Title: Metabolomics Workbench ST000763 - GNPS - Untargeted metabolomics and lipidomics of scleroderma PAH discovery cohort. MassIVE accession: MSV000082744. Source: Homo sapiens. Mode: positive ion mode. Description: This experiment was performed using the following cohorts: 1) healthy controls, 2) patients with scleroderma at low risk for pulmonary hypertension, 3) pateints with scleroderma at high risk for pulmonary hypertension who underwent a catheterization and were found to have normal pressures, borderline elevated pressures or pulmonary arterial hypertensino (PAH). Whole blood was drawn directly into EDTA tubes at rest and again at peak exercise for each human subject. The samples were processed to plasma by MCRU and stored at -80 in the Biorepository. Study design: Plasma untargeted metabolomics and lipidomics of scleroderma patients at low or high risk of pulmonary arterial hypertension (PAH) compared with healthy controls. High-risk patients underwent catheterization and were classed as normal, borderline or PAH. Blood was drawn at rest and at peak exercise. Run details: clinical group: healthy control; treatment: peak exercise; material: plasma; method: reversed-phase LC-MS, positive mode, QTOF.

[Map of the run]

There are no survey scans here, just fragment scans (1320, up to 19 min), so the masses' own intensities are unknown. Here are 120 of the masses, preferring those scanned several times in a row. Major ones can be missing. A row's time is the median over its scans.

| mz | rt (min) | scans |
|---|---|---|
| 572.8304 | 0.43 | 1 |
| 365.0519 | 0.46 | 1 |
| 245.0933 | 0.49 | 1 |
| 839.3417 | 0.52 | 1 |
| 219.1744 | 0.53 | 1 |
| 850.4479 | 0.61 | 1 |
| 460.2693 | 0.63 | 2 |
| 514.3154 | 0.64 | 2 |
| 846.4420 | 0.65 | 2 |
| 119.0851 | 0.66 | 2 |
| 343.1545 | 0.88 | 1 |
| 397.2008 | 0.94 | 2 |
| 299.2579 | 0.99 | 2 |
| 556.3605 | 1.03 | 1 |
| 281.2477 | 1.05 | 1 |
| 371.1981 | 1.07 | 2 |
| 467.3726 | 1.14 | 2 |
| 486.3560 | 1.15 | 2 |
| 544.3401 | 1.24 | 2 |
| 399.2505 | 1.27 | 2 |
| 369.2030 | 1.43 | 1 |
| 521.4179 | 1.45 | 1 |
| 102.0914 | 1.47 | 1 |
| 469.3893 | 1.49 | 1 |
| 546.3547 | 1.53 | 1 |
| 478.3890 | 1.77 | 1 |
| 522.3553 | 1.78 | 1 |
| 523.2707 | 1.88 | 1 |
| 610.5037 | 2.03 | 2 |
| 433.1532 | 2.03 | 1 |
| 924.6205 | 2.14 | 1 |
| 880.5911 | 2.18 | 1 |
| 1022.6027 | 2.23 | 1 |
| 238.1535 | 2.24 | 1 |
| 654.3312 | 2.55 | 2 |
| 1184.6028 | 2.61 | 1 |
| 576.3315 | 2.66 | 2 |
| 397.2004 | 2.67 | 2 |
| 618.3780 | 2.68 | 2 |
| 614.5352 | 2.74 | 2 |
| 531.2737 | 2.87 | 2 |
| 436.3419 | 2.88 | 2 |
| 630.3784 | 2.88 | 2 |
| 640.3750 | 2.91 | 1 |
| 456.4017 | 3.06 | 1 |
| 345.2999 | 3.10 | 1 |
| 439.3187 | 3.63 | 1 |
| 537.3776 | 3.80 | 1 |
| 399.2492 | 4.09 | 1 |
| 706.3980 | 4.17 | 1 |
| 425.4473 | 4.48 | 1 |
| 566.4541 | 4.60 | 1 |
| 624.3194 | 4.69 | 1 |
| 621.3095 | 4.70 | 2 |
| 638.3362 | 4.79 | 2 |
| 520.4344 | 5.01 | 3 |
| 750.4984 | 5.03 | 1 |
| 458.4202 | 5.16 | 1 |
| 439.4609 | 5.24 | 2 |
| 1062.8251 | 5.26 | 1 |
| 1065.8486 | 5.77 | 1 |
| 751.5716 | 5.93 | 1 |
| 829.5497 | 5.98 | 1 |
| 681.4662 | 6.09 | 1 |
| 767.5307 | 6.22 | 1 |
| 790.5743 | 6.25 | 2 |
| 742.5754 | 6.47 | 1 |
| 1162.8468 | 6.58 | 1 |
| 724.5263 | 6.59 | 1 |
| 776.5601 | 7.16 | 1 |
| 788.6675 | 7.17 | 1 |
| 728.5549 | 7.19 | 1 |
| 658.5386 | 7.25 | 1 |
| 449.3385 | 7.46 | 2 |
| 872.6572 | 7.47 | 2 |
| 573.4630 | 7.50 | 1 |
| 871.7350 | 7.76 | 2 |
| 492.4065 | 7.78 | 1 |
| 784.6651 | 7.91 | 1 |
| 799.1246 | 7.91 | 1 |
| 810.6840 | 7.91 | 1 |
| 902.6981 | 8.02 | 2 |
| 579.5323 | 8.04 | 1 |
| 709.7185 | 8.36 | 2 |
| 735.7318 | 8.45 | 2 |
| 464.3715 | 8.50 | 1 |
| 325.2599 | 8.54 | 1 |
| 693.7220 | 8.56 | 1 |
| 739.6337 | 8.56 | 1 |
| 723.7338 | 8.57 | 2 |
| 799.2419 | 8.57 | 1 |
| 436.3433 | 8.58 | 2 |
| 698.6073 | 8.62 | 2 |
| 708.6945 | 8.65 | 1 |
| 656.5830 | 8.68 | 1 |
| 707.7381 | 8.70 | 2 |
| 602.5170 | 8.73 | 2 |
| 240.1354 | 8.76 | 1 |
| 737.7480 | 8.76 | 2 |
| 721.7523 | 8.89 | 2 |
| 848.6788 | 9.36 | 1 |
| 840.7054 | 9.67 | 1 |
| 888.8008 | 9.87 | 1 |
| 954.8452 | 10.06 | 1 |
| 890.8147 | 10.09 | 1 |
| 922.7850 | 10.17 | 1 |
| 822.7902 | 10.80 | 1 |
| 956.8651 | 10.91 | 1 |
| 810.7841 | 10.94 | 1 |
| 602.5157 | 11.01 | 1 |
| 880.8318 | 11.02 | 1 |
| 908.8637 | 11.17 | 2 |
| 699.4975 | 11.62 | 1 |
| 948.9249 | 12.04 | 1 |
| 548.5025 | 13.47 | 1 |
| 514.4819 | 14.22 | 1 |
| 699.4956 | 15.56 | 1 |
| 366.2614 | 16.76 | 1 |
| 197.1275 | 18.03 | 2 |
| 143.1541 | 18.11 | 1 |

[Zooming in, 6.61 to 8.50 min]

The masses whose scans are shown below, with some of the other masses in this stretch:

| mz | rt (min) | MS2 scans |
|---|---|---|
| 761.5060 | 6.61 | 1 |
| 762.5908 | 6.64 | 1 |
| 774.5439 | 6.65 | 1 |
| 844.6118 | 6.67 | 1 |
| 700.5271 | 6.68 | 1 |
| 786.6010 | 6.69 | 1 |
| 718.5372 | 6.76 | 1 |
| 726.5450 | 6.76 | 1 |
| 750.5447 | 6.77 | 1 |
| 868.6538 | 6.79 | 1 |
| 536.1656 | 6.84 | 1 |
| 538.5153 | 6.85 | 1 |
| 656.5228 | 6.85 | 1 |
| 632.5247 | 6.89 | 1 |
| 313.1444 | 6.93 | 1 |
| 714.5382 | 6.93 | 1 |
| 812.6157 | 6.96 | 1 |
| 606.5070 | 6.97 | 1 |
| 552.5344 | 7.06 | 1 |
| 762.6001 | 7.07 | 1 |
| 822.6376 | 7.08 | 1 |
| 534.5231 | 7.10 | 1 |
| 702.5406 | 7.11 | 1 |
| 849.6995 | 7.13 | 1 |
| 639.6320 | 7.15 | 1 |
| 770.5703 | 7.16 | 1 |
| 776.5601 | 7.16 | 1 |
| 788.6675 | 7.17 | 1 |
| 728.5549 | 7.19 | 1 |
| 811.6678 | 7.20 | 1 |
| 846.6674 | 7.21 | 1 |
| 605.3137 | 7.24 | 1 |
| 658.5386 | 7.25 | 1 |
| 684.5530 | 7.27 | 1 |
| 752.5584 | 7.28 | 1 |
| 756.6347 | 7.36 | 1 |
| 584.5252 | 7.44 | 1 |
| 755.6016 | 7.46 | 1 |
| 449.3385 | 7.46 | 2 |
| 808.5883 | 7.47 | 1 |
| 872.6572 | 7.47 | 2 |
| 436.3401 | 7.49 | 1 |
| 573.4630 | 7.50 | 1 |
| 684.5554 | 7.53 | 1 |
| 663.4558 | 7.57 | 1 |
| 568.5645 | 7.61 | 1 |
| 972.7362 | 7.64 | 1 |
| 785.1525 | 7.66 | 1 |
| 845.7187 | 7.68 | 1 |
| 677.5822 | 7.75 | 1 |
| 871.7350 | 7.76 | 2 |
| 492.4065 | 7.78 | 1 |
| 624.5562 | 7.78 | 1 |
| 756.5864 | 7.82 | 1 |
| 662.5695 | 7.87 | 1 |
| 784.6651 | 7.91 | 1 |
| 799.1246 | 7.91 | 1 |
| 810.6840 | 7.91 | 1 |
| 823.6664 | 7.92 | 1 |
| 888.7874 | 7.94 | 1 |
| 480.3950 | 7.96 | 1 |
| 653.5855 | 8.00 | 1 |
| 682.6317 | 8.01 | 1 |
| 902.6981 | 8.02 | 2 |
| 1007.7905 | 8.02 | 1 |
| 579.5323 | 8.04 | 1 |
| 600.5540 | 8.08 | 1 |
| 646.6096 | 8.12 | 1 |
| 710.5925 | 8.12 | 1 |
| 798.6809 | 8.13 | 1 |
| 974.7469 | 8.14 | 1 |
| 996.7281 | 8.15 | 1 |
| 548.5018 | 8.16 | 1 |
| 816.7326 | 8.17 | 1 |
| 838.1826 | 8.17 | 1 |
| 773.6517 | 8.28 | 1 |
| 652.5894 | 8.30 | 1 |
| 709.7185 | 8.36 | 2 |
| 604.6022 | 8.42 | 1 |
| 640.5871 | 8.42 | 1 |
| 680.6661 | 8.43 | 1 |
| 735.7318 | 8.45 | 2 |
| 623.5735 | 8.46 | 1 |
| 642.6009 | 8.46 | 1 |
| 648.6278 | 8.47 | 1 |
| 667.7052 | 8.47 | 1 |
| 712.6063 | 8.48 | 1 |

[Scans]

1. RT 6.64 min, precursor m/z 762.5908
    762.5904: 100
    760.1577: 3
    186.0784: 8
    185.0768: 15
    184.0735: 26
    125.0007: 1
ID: Likely the lipid PC 34:1 (C42H82NO8P, [M+H]+). The selected precursor is its M+2 isotope peak.

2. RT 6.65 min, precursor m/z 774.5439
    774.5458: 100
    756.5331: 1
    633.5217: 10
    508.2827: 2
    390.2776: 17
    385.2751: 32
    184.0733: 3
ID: The ion is C45H77NO7P+. Class: Glycerophospholipids.
Assigned peaks: 774.5458: precursor; 756.5331: C45H75NO6P+; 508.2827: C27H43NO6P+; 385.2751: C25H37O3+; 184.0733: C5H15NO4P+

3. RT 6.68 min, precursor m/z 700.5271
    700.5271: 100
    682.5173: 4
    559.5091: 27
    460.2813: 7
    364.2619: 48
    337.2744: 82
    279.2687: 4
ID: A weak lead: PE O-34:3, C39H74NO7P, [M+H]+.
Assigned peaks: 700.5271: precursor; 682.5173: C39H73NO6P+; 559.5091: C37H67O3+; 460.2813: C23H43NO6P+; 364.2619: C18H39NO4P+; 337.2744: C21H37O3+; 279.2687: C19H35O+

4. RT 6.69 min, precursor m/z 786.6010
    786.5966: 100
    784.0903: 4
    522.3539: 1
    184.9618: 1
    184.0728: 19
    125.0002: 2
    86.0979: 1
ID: Level 3: PC 36:2 | C44H84NO8P | [M+H]+.
Assigned peaks: 786.5966: precursor; 522.3539: C26H53NO7P+; 184.0728: C5H15NO4P+; 125.0002: C2H6O4P+

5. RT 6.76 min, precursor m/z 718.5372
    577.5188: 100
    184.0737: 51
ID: The ion is C39H77NO8P+. Class: Glycerophospholipids.
Assigned peaks: 577.5188: C37H69O4+; 184.0737: C5H15NO4P+

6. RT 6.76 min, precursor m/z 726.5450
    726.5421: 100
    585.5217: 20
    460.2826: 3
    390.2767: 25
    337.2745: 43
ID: Lipid PE O-36:4 (C41H76NO7P, [M+H]+); chains and positions are not fixed.
Assigned peaks: 726.5421: precursor; 460.2826: C23H43NO6P+; 390.2767: C20H41NO4P+; 337.2745: C21H37O3+

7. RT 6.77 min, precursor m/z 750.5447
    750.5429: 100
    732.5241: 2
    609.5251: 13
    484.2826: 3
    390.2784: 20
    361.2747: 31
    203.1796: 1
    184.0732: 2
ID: The ion is C43H77NO7P+. Class: Glycerophospholipids.
Assigned peaks: 750.5429: precursor; 609.5251: C41H69O3+; 484.2826: C25H43NO6P+; 361.2747: C23H37O3+; 203.1796: C15H23+; 184.0732: C5H15NO4P+

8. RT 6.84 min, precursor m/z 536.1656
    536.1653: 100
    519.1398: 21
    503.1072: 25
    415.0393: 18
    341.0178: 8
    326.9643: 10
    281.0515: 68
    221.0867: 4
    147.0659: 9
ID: Likely siloxane background ion.

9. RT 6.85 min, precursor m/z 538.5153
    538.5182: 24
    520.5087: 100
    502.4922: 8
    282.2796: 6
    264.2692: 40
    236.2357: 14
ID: A weak lead: Cer 34:1;O2, C34H67NO3, [M+H]+.
Assigned peaks: 538.5182: precursor; 520.5087: C34H66NO2+; 282.2796: C18H36NO+; 264.2692: C18H34N+

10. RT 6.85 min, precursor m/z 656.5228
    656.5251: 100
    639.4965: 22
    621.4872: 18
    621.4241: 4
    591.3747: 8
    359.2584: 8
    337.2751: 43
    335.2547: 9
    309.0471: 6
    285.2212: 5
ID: Fragments are those of a diacylglycerol. Mass fits DG 18:2_20:5, C41H66O5, as [M+NH4]+.
Assigned peaks: 656.5251: precursor; 639.4965: C41H67O5+; 621.4872: C41H65O4+; 359.2584: C23H35O3+; 337.2751: C21H37O3+; 285.2212: C20H29O+

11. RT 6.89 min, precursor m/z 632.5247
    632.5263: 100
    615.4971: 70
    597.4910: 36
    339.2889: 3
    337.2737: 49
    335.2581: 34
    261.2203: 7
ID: Level 3: DG 18:2_18:3 | C39H66O5 | [M+NH4]+. Chain lengths come from the fragments; sn-positions and double-bond positions are open.
Assigned peaks: 632.5263: precursor; 615.4971: C39H67O5+; 597.4910: C39H65O4+; 339.2889: C21H39O3+; 337.2737: C21H37O3+; 335.2581: C21H35O3+; 261.2203: C18H29O+

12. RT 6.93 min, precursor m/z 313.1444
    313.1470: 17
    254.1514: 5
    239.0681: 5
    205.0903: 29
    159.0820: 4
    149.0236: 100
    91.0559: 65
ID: Likely Benzyl butyl phthalate, CCCCOC(=O)c1ccccc1C(=O)OCc1ccccc1 or a close isomer (C19H20O4, [M+H]+). Class: Benzene and substituted derivatives. A better scan would help confirm this.
Assigned peaks: 313.1470: precursor; 149.0236: C8H5O3+

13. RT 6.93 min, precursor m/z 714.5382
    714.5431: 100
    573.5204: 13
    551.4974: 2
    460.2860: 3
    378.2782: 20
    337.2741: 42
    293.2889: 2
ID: Ion formula probably C40H77NO7P+.
Assigned peaks: 714.5431: precursor; 337.2741: C21H37O3+

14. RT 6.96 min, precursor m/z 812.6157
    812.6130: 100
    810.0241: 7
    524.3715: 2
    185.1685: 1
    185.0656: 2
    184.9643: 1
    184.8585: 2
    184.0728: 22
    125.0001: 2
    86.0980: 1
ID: PC 38:3, C46H86NO8P, [M+H]+; phosphatidylcholine by its class-specific fragments.
Assigned peaks: 812.6130: precursor; 524.3715: C26H55NO7P+; 184.0728: C5H15NO4P+; 125.0001: C2H6O4P+

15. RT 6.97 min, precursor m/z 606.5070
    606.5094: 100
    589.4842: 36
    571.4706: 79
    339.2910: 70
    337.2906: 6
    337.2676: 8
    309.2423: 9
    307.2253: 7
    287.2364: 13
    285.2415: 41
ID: diacylglycerol; DG 34:4; C37H64O5; [M+NH4]+.
Assigned peaks: 606.5094: precursor; 589.4842: C37H65O5+; 571.4706: C37H63O4+; 339.2910: C21H39O3+; 309.2423: C19H33O3+; 287.2364: C20H31O+; 285.2415: C17H33O3+

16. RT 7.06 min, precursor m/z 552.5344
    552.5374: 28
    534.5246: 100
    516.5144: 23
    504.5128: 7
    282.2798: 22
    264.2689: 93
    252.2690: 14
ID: ceramide; Cer 18:1;O2/17:0; C35H69NO3; [M+H]+.
Assigned peaks: 552.5374: precursor; 534.5246: C35H68NO2+; 516.5144: C35H66NO+; 504.5128: C34H66NO+; 282.2798: C18H36NO+; 264.2689: C18H34N+; 252.2690: C17H34N+

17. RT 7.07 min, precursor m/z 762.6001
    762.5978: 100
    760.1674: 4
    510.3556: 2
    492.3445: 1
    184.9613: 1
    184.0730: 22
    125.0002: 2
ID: Lipid: PC 34:0 (C42H84NO8P, [M+H]+).
Assigned peaks: 762.5978: precursor; 510.3556: C25H53NO7P+; 492.3445: C25H51NO6P+; 184.0730: C5H15NO4P+; 125.0002: C2H6O4P+

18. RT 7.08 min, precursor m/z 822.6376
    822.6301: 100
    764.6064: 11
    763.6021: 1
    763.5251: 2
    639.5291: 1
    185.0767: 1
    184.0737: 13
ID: Level 3: PC O-40:5 | C48H88NO7P | [M+H]+.
Assigned peaks: 822.6301: precursor; 764.6064: C46H85O6P+•; 763.6021: C46H84O6P+; 184.0737: C5H15NO4P+

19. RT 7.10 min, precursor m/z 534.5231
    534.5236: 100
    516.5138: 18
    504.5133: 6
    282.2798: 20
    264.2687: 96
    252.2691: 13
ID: Appears at about the same time as scan 16, and together they fit one molecule, C35H69NO3, as [M+H]+ there and [M+H-H2O]+ here. That would make the ion C35H68NO2+.
Assigned peaks: 534.5236: precursor; 516.5138: C35H66NO+; 504.5133: C34H66NO+; 282.2798: C18H36NO+; 264.2687: C18H34N+; 252.2691: C17H34N+

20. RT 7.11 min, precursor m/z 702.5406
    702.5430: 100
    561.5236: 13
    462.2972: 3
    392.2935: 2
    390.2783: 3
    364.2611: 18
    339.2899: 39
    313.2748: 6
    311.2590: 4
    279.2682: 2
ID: C39H77NO7P+; most likely C39H76NO7P as [M+H]+. No structure assigned. Class: Glycerophospholipids.
Assigned peaks: 702.5430: precursor; 561.5236: C37H69O3+; 462.2972: C23H45NO6P+; 392.2935: C20H43NO4P+; 390.2783: C20H41NO4P+; 364.2611: C18H39NO4P+; 339.2899: C21H39O3+; 313.2748: C19H37O3+; 311.2590: C19H35O3+; 279.2682: C19H35O+

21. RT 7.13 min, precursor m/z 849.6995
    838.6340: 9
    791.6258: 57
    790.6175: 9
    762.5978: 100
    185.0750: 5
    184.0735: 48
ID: The ion is C47H98N2O8P+.
Assigned peaks: 791.6258: C43H88N2O8P+; 762.5978: C42H85NO8P+; 184.0735: C5H15NO4P+

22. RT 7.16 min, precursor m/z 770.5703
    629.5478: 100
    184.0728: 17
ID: The ion is C43H81NO8P+. A better scan would help confirm this.

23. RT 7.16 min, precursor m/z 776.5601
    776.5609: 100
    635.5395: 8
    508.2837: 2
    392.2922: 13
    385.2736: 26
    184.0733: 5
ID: The ion is C45H79NO7P+. Class: Glycerophospholipids.
Assigned peaks: 776.5609: precursor; 508.2837: C27H43NO6P+; 392.2922: C20H43NO4P+; 184.0733: C5H15NO4P+

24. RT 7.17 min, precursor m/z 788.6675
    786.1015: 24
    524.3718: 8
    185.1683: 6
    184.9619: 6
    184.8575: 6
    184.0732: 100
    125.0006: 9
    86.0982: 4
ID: C44H91N3O6P+; most likely C44H87N2O6P as [M+NH4]+. No structure assigned. A better scan would help confirm this.
Assigned peaks: 184.0732: C5H15NO4P+; 125.0006: C2H6O4P+

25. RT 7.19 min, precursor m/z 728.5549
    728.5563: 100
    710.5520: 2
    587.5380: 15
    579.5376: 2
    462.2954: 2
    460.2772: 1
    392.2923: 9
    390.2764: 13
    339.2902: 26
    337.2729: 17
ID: C41H79NO7P+; most likely C41H78NO7P as [M+H]+. No structure assigned. Class: Glycerophospholipids.
Assigned peaks: 728.5563: precursor; 710.5520: C41H77NO6P+; 587.5380: C39H71O3+; 579.5376: C37H71O4+; 392.2923: C20H43NO4P+; 390.2764: C20H41NO4P+; 339.2902: C21H39O3+; 337.2729: C21H37O3+

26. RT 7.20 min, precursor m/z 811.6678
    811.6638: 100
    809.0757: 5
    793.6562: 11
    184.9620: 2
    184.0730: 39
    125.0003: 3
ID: SM 42:3;O2, C47H91N2O6P, [M+H]+; sphingomyelin by its class-specific fragments.
Assigned peaks: 811.6638: precursor; 793.6562: C47H90N2O5P+; 184.0730: C5H15NO4P+; 125.0003: C2H6O4P+

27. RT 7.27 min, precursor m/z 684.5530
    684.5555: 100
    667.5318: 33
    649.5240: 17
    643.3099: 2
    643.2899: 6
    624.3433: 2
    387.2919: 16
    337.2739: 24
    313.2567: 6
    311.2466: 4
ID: diacylglycerol; DG 18:2_22:5; C43H70O5; [M+NH4]+. Chain lengths come from the fragments; sn-positions and double-bond positions are open.
Assigned peaks: 684.5555: precursor; 667.5318: C43H71O5+; 649.5240: C43H69O4+; 387.2919: C25H39O3+; 337.2739: C21H37O3+

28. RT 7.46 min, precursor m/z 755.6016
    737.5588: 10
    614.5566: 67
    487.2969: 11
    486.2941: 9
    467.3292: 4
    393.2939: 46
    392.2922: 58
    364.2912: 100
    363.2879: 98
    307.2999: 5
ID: Candidate ion formulas, none certain: C43H84N2O6P+ 0.11.

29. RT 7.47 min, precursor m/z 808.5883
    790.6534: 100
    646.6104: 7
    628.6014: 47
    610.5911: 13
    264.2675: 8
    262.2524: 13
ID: Ion formula probably C44H84NNaO8P+.

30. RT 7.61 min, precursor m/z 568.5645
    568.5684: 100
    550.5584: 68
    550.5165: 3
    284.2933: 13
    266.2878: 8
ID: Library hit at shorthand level: Cer 36:0;O2 | C36H73NO3 | [M+H]+.
Assigned peaks: 568.5684: precursor; 550.5584: C36H72NO2+

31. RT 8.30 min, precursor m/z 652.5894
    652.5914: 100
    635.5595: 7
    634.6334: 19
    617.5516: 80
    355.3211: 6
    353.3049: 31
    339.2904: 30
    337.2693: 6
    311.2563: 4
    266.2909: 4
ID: diacylglycerol; DG 18:1_19:1; C40H74O5; [M+NH4]+. Double-bond positions are not determined.
Assigned peaks: 652.5914: precursor; 635.5595: C40H75O5+; 617.5516: C40H73O4+; 355.3211: C22H43O3+; 353.3049: C22H41O3+; 339.2904: C21H39O3+

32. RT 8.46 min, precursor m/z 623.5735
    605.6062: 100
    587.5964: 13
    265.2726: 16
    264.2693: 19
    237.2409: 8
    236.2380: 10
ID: Ion formula probably C41H76NaO2+. Another ion of the same compound would help confirm this. Some main peaks are unassigned, so the spectrum may be mixed.

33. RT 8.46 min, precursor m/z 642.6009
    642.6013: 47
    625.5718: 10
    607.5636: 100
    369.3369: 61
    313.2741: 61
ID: Fragments are those of a diacylglycerol. Mass fits DG 16:0_20:0, C39H76O5, as [M+NH4]+.
Assigned peaks: 642.6013: precursor; 607.5636: C39H75O4+; 369.3369: C23H45O3+; 313.2741: C19H37O3+

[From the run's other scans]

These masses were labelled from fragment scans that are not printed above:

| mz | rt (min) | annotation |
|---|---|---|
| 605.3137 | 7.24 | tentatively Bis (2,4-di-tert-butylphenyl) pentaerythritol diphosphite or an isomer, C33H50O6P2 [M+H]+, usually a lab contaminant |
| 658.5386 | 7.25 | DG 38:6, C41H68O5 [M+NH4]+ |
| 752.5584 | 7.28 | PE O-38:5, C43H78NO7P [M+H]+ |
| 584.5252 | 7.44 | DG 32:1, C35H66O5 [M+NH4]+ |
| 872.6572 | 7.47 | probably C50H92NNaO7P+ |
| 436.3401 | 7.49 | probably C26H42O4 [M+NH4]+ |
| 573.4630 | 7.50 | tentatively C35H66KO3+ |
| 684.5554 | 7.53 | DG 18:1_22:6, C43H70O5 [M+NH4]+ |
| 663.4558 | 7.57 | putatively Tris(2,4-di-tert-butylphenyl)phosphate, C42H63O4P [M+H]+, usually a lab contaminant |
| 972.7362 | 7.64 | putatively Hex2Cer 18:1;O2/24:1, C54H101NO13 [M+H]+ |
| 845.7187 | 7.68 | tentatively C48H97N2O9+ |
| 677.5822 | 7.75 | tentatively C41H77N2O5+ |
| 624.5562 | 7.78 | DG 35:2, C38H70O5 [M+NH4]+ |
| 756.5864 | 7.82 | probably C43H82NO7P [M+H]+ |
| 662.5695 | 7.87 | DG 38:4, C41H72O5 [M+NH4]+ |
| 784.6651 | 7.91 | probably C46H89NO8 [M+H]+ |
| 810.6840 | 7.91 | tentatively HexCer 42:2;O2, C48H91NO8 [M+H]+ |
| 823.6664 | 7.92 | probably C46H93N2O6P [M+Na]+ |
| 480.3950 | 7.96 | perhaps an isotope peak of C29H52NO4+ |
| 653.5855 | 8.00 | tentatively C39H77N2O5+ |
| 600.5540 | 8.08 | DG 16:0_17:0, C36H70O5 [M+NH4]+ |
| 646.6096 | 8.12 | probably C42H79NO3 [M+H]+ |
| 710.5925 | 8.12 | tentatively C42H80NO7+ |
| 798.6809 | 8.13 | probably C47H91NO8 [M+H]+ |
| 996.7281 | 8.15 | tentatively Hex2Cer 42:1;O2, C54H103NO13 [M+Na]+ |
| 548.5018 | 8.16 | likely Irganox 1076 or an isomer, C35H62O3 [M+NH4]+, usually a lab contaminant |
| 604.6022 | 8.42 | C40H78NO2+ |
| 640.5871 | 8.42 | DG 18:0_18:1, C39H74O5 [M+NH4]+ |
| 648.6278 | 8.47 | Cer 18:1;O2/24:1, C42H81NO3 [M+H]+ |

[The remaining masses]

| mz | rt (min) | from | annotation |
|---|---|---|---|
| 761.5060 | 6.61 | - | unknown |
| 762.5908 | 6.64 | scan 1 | perhaps an isotope peak of C42H83NO8P+ |
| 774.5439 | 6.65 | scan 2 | C45H77NO7P+ |
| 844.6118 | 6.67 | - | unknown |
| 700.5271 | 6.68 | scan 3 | tentatively PE O-34:3, C39H74NO7P [M+H]+ |
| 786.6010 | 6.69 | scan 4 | PC 36:2, C44H84NO8P [M+H]+ |
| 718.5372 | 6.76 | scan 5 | C39H77NO8P+ |
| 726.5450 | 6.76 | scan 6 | PE O-36:4, C41H76NO7P [M+H]+ |
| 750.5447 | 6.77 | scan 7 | C43H77NO7P+ |
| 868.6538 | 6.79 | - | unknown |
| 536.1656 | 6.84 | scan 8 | probably a siloxane background ion |
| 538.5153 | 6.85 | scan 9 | tentatively Cer 34:1;O2, C34H67NO3 [M+H]+ |
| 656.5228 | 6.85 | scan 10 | DG 18:2_20:5, C41H66O5 [M+NH4]+ |
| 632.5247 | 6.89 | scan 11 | DG 18:2_18:3, C39H66O5 [M+NH4]+ |
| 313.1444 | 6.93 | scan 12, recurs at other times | likely Benzyl butyl phthalate or an isomer, C19H20O4 [M+H]+, usually a lab contaminant (perhaps background, or a peak's tail) |
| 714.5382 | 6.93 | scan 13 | tentatively C40H77NO7P+ |
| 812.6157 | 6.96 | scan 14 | PC 38:3, C46H86NO8P [M+H]+ |
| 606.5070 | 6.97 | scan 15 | DG 34:4, C37H64O5 [M+NH4]+ |
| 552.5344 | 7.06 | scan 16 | Cer 18:1;O2/17:0, C35H69NO3 [M+H]+ |
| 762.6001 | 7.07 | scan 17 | PC 34:0, C42H84NO8P [M+H]+ |
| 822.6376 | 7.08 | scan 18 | PC O-40:5, C48H88NO7P [M+H]+ |
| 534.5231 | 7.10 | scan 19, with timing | probably [M+H-H2O]+ of the molecule that gives 552.5344 (Cer 18:1;O2/17:0) |
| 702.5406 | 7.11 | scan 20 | probably C39H76NO7P [M+H]+ |
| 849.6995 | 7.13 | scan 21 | C47H98N2O8P+ |
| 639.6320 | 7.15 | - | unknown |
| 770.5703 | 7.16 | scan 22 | probably C43H81NO8P+ |
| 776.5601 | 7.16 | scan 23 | C45H79NO7P+ |
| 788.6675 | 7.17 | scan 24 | probably C44H87N2O6P [M+NH4]+ |
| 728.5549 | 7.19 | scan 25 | probably C41H78NO7P [M+H]+ |
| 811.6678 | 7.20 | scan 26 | SM 42:3;O2, C47H91N2O6P [M+H]+ |
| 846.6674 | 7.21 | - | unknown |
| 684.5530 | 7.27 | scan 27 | DG 18:2_22:5, C43H70O5 [M+NH4]+ |
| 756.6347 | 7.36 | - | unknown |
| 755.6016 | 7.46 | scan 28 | unknown |
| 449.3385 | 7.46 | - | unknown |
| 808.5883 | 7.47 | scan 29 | tentatively C44H84NNaO8P+ |
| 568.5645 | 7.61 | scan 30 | putatively Cer 36:0;O2, C36H73NO3 [M+H]+ |
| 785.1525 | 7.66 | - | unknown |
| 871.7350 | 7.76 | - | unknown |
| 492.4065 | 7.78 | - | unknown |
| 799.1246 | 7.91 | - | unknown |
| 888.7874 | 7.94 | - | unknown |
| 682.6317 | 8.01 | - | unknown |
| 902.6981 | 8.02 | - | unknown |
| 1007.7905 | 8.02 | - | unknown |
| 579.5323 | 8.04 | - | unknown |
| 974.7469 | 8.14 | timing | probably [M+H]+ of the molecule that gives 996.7281 (tentatively Hex2Cer 42:1;O2) |
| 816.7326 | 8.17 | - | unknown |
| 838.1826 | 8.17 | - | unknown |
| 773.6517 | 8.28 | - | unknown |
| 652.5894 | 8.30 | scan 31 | DG 18:1_19:1, C40H74O5 [M+NH4]+ |
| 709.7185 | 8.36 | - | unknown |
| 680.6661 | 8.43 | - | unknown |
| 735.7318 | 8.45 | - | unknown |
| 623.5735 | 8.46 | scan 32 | tentatively C41H76NaO2+ (the spectrum may be mixed) |
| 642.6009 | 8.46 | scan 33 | DG 16:0_20:0, C39H76O5 [M+NH4]+ |
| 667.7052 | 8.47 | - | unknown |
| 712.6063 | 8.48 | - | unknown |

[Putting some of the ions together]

- At 7.06 min, 2 masses probably come from one molecule, Cer 18:1;O2/17:0 (C35H69NO3): 552.5344 [M+H]+ and 534.5231 [M+H-H2O]+.
- At 8.15 min, 2 masses probably come from one molecule, tentatively Hex2Cer 42:1;O2 (C54H103NO13): 996.7281 [M+Na]+ and 974.7469 [M+H]+.